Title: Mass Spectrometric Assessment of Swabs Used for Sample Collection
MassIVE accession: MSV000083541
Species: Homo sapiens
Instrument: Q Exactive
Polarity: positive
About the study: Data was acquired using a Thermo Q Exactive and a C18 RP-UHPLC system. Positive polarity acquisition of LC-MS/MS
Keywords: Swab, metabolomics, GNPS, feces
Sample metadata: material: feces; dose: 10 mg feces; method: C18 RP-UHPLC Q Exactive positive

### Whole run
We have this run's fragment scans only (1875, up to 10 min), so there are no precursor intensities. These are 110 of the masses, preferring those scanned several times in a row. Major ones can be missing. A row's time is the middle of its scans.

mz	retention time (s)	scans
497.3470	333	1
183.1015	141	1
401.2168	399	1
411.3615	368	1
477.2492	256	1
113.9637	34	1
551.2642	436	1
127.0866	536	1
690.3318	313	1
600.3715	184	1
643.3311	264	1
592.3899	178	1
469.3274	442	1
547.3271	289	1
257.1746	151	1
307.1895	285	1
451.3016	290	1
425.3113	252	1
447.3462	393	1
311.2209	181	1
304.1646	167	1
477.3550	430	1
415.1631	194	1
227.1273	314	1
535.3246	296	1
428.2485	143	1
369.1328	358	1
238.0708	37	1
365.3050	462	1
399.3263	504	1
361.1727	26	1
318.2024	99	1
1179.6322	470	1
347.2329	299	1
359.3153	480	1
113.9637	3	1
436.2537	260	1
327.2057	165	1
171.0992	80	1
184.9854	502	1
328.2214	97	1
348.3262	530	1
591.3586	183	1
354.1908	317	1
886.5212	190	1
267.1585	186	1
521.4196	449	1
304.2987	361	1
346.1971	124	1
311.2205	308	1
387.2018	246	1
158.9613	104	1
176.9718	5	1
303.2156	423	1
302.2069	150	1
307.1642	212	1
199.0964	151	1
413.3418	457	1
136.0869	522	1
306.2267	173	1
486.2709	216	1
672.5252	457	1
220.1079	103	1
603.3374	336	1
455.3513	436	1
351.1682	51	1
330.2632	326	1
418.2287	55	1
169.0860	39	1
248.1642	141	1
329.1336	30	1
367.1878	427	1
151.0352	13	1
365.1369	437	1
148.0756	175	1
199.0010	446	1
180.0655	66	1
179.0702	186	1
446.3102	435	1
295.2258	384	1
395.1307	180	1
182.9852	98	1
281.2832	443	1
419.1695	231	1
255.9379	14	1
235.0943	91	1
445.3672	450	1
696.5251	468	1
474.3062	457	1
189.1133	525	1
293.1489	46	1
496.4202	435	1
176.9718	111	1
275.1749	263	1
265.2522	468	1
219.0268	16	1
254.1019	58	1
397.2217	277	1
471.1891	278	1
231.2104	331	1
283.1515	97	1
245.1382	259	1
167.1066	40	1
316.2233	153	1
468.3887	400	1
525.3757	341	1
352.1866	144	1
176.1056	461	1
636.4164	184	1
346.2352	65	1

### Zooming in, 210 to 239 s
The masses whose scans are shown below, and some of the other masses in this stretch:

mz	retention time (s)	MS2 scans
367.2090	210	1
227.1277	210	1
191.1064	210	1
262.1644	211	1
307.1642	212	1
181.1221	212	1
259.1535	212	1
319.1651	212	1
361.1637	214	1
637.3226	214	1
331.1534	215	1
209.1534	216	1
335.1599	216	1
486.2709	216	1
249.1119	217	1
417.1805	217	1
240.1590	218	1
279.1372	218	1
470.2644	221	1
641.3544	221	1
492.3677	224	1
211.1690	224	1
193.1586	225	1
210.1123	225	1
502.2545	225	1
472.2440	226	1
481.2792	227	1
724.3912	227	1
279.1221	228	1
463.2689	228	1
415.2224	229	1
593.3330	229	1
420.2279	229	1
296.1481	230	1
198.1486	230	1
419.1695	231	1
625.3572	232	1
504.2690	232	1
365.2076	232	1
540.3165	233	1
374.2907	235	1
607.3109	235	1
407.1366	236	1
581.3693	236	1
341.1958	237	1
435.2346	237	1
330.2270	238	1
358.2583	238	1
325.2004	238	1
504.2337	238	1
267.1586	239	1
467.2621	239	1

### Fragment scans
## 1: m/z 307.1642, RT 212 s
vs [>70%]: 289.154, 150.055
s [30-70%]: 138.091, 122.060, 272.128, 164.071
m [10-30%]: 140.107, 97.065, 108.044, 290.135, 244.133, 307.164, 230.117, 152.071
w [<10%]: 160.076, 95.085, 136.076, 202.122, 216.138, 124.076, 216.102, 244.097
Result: Composition C16H23N2O4+; not identified further. (p = 0.98).
Annotated peaks:
  95.085: C7H11+
  97.065: C6H9O+
  108.044: C6H6NO+
  122.060: C7H8NO+
  124.076: C7H10NO+
  136.076: C8H10NO+
  138.091: C8H12NO+
  140.107: C8H14NO+
  150.055: C8H8NO2+
  152.071: C8H10NO2+
  160.076: C10H10NO+
  164.071: C9H10NO2+
  202.122: C13H16NO+
  216.102: C13H14NO2+ (loss of C3H9NO2)
  216.138: C14H18NO+ (loss of C2H5NO3)
  230.117: C14H16NO2+ (loss of C2H7NO2)
  244.097: C14H14NO3+
  244.133: C15H18NO2+ (loss of CH5NO2)
  272.128: C16H18NO3+ (loss of H2O + NH3)
  289.154: C16H21N2O3+ (loss of H2O)
  307.164: C16H23N2O4+ (precursor)

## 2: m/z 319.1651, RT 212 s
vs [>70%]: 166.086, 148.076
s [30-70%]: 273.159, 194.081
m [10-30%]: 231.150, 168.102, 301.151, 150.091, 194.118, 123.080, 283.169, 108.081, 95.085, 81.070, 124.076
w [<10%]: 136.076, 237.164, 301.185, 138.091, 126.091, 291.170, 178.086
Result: C17H23N2O4+; most likely C17H22N2O4 as [M+H]+. No structure assigned. (p = 0.77).
Annotated peaks:
  81.070: C6H9+
  95.085: C7H11+
  108.081: C7H10N+
  123.080: C8H11O+
  124.076: C7H10NO+
  126.091: C7H12NO+
  136.076: C8H10NO+
  138.091: C8H12NO+
  148.076: C9H10NO+
  150.091: C9H12NO+
  166.086: C9H12NO2+
  168.102: C9H14NO2+
  178.086: C10H12NO2+
  194.081: C10H12NO3+
  194.118: C11H16NO2+
  231.150: C14H19N2O+ (loss of C3H4O3)
  273.159: C16H21N2O2+ (loss of CH2O2)
  291.170: C16H23N2O3+ (loss of CO)

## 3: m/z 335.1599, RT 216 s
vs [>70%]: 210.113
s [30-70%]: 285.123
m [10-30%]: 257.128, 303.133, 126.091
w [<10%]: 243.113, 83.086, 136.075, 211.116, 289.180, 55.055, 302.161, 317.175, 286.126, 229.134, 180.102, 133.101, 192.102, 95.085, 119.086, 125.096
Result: Best ion formula, uncertain: C17H23N2O5+. The call may need more than this one scan. (p = 0.73).
Annotated peaks:
  83.086: C6H11+
  126.091: C7H12NO+
  136.075: C8H10NO+
  210.113: C11H16NO3+
  243.113: C14H15N2O2+ (loss of C3H8O3)
  257.128: C15H17N2O2+ (loss of C2H6O3)
  285.123: C16H17N2O3+
  303.133: C16H19N2O4+ (loss of CH4O)

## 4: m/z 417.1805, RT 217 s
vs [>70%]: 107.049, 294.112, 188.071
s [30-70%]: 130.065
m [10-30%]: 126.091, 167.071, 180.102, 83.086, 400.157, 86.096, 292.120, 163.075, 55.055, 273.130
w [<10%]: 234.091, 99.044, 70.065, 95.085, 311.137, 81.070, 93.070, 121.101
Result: C25H25N2O4+; most likely C25H24N2O4 as [M+H]+. No structure assigned. (p = 0.75).
Annotated peaks:
  55.055: C4H7+
  70.065: C4H8N+
  81.070: C6H9+
  83.086: C6H11+
  86.096: C5H12N+
  93.070: C7H9+
  95.085: C7H11+
  99.044: C5H7O2+
  107.049: C7H7O+
  121.101: C9H13+
  126.091: C7H12NO+
  130.065: C9H8N+
  163.075: C10H11O2+
  167.071: C9H11O3+
  180.102: C10H14NO2+
  188.071: C11H10NO2+
  234.091: C16H12NO+
  292.120: C18H16N2O2+•
  294.112: C18H16NO3+
  311.137: C18H19N2O3+

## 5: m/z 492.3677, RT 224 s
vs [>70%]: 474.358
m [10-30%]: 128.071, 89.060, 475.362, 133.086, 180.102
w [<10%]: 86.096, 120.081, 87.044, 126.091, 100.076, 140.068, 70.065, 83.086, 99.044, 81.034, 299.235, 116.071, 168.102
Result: Best ion formula, uncertain: C29H50NO5+. (p = 0.82).
Annotated peaks:
  86.096: C5H12N+
  87.044: C4H7O2+
  120.081: C8H10N+
  126.091: C7H12NO+
  128.071: C6H10NO2+
  180.102: C10H14NO2+
  474.358: C29H48NO4+ (loss of H2O)

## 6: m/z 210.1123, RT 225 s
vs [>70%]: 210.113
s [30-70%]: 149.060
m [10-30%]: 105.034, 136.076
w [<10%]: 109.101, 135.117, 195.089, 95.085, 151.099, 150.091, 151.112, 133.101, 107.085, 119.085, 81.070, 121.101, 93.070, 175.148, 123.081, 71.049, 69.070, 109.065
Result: C11H16NO3+; most likely C11H15NO3 as [M+H]+. No structure assigned. This scan alone may not settle the call. (p = 0.85).
Annotated peaks:
  81.070: C6H9+
  93.070: C7H9+
  95.085: C7H11+
  105.034: C7H5O+
  107.085: C8H11+
  109.101: C8H13+
  119.085: C9H11+ (loss of C2H5NO3)
  121.101: C9H13+ (loss of C2H3NO3)
  133.101: C10H13+ (loss of CH3NO3)
  135.117: C10H15+ (loss of CHNO3)
  136.076: C8H10NO+ (loss of C3H6O2)
  149.060: C9H9O2+ (loss of C2H7NO)
  150.091: C9H12NO+ (loss of C2H4O2)
  151.112: C10H15O+ (loss of CHNO2)
  195.089: C10H13NO3+•
  210.113: C11H16NO3+ (precursor)

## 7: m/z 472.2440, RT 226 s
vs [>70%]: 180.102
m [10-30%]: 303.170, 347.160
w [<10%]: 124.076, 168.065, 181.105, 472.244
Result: Candidate ion formulas, none certain: C25H34N3O6+, score 0.34.

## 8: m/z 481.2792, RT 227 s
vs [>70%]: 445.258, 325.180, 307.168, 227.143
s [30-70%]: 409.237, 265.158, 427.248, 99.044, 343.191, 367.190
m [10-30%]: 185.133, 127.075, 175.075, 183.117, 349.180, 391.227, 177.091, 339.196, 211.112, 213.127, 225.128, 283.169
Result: Best ion formula, uncertain: C26H41O8+. Another ion of the same compound would help confirm this. (p = 0.77).
Annotated peaks:
  99.044: C5H7O2+
  127.075: C7H11O2+
  175.075: C11H11O2+
  177.091: C11H13O2+
  183.117: C14H15+
  185.133: C14H17+
  211.112: C15H15O+
  213.127: C15H17O+
  225.128: C16H17O+
  227.143: C16H19O+
  349.180: C23H25O3+
  367.190: C23H27O4+
  391.227: C26H31O3+
  409.237: C26H33O4+
  427.248: C26H35O5+ (loss of 3 H2O)
  445.258: C26H37O6+ (loss of 2 H2O)

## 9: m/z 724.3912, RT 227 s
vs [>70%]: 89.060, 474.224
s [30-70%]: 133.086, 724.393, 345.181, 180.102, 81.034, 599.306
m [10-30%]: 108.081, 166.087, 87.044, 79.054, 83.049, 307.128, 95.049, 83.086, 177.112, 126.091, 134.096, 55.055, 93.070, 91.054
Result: Low-mass fragments fit 134.096 C9H12N+, 108.081 C7H10N+, 93.070 C7H9+, 91.054 C7H7+, 89.060 C4H9O2+, 87.044 C4H7O2+, 83.086 C6H11+, 81.034 C5H5O+, 79.054 C6H7+, 55.055 C4H7+.

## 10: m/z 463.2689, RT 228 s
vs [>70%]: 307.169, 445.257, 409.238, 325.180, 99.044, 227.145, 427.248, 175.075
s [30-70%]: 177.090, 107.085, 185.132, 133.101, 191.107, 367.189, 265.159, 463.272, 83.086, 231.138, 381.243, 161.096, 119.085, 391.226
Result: Best ion formula, uncertain: C26H39O7+. (p = 0.89).
Annotated peaks:
  83.086: C6H11+
  99.044: C5H7O2+
  107.085: C8H11+
  119.085: C9H11+
  133.101: C10H13+
  161.096: C11H13O+
  175.075: C11H11O2+
  177.090: C11H13O2+
  185.132: C14H17+
  191.107: C12H15O2+
  231.138: C15H19O2+
  367.189: C23H27O4+
  381.243: C25H33O3+
  391.226: C26H31O3+
  409.238: C26H33O4+ (loss of 3 H2O)
  427.248: C26H35O5+ (loss of 2 H2O)
  445.257: C26H37O6+ (loss of H2O)
  463.272: C26H39O7+ (precursor)

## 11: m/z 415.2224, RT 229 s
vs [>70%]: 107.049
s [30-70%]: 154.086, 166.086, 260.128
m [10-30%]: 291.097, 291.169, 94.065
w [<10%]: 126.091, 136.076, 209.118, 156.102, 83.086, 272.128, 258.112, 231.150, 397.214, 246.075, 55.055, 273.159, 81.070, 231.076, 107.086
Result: C23H31N2O5+; most likely C23H30N2O5 as [M+H]+. No structure assigned. (p = 0.79).
Annotated peaks:
  55.055: C4H7+
  81.070: C6H9+
  83.086: C6H11+
  94.065: C6H8N+
  107.049: C7H7O+
  126.091: C7H12NO+
  136.076: C8H10NO+
  154.086: C8H12NO2+
  156.102: C8H14NO2+
  166.086: C9H12NO2+
  209.118: C12H17O3+
  231.076: C12H11N2O3+
  231.150: C14H19N2O+
  246.075: C13H12NO4+
  258.112: C15H16NO3+
  260.128: C15H18NO3+
  272.128: C16H18NO3+
  273.159: C16H21N2O2+
  291.097: C14H15N2O5+
  291.169: C16H23N2O3+
  397.214: C23H29N2O4+ (loss of H2O)

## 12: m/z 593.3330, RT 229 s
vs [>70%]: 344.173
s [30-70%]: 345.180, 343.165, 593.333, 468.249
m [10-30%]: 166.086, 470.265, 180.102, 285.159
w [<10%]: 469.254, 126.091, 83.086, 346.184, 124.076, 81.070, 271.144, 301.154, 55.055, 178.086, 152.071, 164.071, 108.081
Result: C33H45N4O6+; most likely C33H44N4O6 as [M+H]+. No structure assigned. (p = 0.84).
Candidates for C33H44N4O6 [M+H]+, with the chance of each:
  CCC1=C(C)C(=O)NC1CC1=NC(=Cc2[nH]c(CC3NC(=O)C(CC)C3C)c(C)c2CCC(=O)O)C(CCC(=O)O)=C1C (in silico), p=0.12
  CCC=C(C)C(Cc1[nH]c(C=C2N=C(CC3NC(=O)C(C)=C3CC)C(C)=C2CCC(=O)O)c(CCC(=O)O)c1C)NC=O, p=0.04
  not listed, p=0.84
Annotated peaks:
  81.070: C6H9+
  83.086: C6H11+
  124.076: C7H10NO+
  126.091: C7H12NO+
  166.086: C9H12NO2+
  180.102: C10H14NO2+
  271.144: C16H19N2O2+
  285.159: C17H21N2O2+
  301.154: C17H21N2O3+
  343.165: C19H23N2O4+
  344.173: C19H24N2O4+•
  345.180: C19H25N2O4+
  468.249: C26H34N3O5+
  470.265: C26H36N3O5+
  593.333: C33H45N4O6+ (precursor)

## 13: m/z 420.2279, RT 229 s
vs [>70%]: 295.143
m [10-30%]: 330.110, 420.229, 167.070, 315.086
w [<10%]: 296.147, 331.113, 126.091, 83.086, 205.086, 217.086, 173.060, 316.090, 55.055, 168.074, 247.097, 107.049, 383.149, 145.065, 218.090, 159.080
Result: Best ion formula, uncertain: C25H30N3O3+. This scan alone may not settle the call. (p = 0.69).
Annotated peaks:
  55.055: C4H7+
  83.086: C6H11+
  126.091: C7H12NO+
  167.070: C9H11O3+
  173.060: C11H9O2+
  205.086: C12H13O3+
  217.086: C13H13O3+
  295.143: C18H19N2O2+
  420.229: C25H30N3O3+ (precursor)

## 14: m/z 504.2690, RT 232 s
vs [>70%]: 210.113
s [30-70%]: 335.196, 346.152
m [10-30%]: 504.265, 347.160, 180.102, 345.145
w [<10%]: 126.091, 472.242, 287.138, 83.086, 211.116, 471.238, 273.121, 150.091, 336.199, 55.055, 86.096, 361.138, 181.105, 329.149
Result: Candidate ion formulas, none certain: C26H38N3O7+, score 0.11. Low-mass fragments fit 83.086 C6H11+.

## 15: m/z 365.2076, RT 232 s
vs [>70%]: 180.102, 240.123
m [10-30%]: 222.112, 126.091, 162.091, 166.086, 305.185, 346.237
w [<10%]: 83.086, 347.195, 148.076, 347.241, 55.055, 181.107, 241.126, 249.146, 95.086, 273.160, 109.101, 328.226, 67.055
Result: Candidate ion formulas, none certain: C19H29N2O5+, score 0.56. Top candidate: [M+H]+ of C19H28N2O5. If C19H29N2O5+: assigned ions: 347.195 C19H27N2O4+, 305.185 C17H25N2O3+, 240.123 C12H18NO4+, 222.112 C12H16NO3+, 180.102 C10H14NO2+, 166.086 C9H12NO2+, 162.091 C10H12NO+, 148.076 C9H10NO+, 126.091 C7H12NO+, 83.086 C6H11+, 55.055 C4H7+.

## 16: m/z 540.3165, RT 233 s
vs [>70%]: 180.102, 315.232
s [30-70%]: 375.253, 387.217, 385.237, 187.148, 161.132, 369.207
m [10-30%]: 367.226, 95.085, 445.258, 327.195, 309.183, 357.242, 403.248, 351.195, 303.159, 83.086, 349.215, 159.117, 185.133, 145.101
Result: Best ion formula, uncertain: C28H46NO9+. (p = 0.58).
Annotated peaks:
  83.086: C6H11+
  95.085: C7H11+
  145.101: C11H13+
  159.117: C12H15+
  161.132: C12H17+
  180.102: C10H14NO2+
  185.133: C14H17+
  187.148: C14H19+
  303.159: C18H23O4+
  315.232: C21H31O2+
  357.242: C23H33O3+
  375.253: C23H35O4+
  403.248: C24H35O5+
  445.258: C26H37O6+

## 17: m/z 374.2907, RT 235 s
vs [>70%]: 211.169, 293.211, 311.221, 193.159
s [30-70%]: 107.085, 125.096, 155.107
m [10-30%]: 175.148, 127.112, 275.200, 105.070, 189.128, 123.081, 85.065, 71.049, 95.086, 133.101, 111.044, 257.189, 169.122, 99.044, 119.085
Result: Candidate ion formulas, none certain: C20H40NO5+, score 0.73. If C20H40NO5+: assigned product ions: 311.221 C18H31O4+, 293.211 C18H29O3+, 275.200 C18H27O2+, 257.189 C18H25O+, 211.169 C13H23O2+, 193.159 C13H21O+, 189.128 C13H17O+, 175.148 C13H19+, 169.122 C10H17O2+, 155.107 C9H15O2+, 133.101 C10H13+, 127.112 C8H15O+, 125.096 C8H13O+, 123.081 C8H11O+, 119.085 C9H11+, 111.044 C6H7O2+, 107.085 C8H11+, 105.070 C8H9+, 99.044 C5H7O2+, 95.086 C7H11+, 85.065 C5H9O+, 71.049 C4H7O+.

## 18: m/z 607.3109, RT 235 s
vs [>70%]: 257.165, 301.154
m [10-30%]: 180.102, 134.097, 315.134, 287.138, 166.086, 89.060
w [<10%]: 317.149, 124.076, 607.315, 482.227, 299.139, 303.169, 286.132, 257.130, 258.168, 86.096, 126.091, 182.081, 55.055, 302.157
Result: C33H43N4O7+; most likely C33H42N4O7 as [M+H]+. No structure assigned. (p = 0.84). Class: Tetrapyrroles and derivatives.
Annotated peaks:
  86.096: C5H12N+
  124.076: C7H10NO+
  126.091: C7H12NO+
  134.097: C9H12N+
  166.086: C9H12NO2+
  180.102: C10H14NO2+
  182.081: C9H12NO3+
  257.165: C16H21N2O+
  287.138: C16H19N2O3+
  299.139: C17H19N2O3+
  301.154: C17H21N2O3+
  303.169: C17H23N2O3+
  315.134: C17H19N2O4+
  317.149: C17H21N2O4+
  482.227: C26H32N3O6+
  607.315: C33H43N4O7+ (precursor)

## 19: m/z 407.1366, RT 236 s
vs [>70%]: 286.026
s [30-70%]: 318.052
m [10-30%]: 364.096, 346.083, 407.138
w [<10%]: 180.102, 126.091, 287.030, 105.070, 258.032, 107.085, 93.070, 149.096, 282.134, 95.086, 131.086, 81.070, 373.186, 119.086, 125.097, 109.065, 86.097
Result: [M+H]+ of C20H23ClN2O5, probably Amlodipine metabolite M9, CCOC(=O)c1c(COCCN)nc(C)c(C(=O)OC)c1-c1ccccc1Cl.

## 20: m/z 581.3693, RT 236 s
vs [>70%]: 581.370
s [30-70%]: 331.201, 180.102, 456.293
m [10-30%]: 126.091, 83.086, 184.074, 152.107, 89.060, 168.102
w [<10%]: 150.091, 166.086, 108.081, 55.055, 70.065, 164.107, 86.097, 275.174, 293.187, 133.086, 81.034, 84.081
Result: Low-mass fragments fit 152.107 C9H14NO+, 133.086 C6H13O3+, 108.081 C7H10N+, 89.060 C4H9O2+, 86.097 C5H12N+, 84.081 C5H10N+, 83.086 C6H11+, 81.034 C5H5O+, 70.065 C4H8N+, 55.055 C4H7+.

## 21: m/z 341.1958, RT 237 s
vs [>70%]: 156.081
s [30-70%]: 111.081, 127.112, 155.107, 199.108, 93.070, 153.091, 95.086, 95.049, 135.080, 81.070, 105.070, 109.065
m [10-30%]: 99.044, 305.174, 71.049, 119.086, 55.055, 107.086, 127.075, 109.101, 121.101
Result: Composition C18H29O6+; not identified further. This scan alone may not settle the call. (p = 0.96).
Annotated peaks:
  55.055: C4H7+
  71.049: C4H7O+
  81.070: C6H9+
  93.070: C7H9+
  95.049: C6H7O+
  95.086: C7H11+
  99.044: C5H7O2+
  105.070: C8H9+
  107.086: C8H11+
  109.065: C7H9O+
  109.101: C8H13+
  111.081: C7H11O+
  119.086: C9H11+
  121.101: C9H13+
  127.075: C7H11O2+
  127.112: C8H15O+
  135.080: C9H11O+
  153.091: C9H13O2+
  155.107: C9H15O2+
  305.174: C18H25O4+ (loss of 2 H2O)

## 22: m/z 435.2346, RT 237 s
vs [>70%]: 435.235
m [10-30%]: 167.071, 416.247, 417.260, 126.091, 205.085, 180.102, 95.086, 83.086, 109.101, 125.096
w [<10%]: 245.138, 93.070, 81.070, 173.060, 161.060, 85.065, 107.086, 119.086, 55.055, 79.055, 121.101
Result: Low-mass fragments fit 125.096 C8H13O+, 121.101 C9H13+, 119.086 C9H11+, 109.101 C8H13+, 107.086 C8H11+, 95.086 C7H11+, 93.070 C7H9+, 85.065 C5H9O+, 83.086 C6H11+, 81.070 C6H9+, 79.055 C6H7+, 55.055 C4H7+.

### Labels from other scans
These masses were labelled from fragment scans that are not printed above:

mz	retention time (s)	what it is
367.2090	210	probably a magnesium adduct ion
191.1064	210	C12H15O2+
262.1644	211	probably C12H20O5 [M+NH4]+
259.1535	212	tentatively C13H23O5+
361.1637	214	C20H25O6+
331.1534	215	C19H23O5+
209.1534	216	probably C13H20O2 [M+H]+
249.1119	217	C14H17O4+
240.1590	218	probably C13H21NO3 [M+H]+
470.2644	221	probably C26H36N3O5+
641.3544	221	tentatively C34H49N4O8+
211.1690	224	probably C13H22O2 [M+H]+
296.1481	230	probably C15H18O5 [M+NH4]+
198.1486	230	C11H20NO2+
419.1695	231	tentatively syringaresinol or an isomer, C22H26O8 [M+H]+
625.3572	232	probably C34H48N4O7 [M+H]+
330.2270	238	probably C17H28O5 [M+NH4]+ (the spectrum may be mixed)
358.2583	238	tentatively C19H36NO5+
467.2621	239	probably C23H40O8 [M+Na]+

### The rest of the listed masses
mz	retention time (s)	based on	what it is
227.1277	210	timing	probably [M+H-H2O]+ of the molecule that gives 262.1644 (C12H20O5)
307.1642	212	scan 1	C16H23N2O4+
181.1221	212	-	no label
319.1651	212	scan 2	probably C17H22N2O4 [M+H]+
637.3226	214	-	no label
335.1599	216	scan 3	tentatively C17H23N2O5+
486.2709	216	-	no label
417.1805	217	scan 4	probably C25H24N2O4 [M+H]+
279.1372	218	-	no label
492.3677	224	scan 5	tentatively C29H50NO5+
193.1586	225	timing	probably [M+H-H2O]+ of the molecule that gives 211.1690 (C13H22O2)
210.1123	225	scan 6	probably C11H15NO3 [M+H]+
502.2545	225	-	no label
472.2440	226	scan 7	no label
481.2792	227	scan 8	tentatively C26H41O8+
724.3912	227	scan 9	no label
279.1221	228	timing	probably [M+H]+ of the molecule that gives 296.1481 (C15H18O5)
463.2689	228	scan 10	tentatively C26H39O7+
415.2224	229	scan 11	probably C23H30N2O5 [M+H]+
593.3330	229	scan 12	probably C33H44N4O6 [M+H]+
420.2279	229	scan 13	tentatively C25H30N3O3+
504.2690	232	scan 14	no label
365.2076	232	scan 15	no label
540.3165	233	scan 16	tentatively C28H46NO9+
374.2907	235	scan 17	no label
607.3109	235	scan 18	probably C33H42N4O7 [M+H]+
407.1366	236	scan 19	likely Amlodipine metabolite M9, C20H23ClN2O5 [M+H]+
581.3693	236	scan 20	no label
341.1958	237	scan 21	probably C18H29O6+
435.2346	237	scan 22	no label
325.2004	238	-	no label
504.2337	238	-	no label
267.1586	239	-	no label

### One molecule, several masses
- At 211 s, 2 masses probably come from one molecule, C12H20O5: 262.1644 [M+NH4]+ and 227.1277 [M+H-H2O]+.
- At 224 s, 2 masses probably come from one molecule, C13H22O2: 211.1690 [M+H]+ and 193.1586 [M+H-H2O]+.
- At 230 s, 2 masses probably come from one molecule, C15H18O5: 296.1481 [M+NH4]+ and 279.1221 [M+H]+.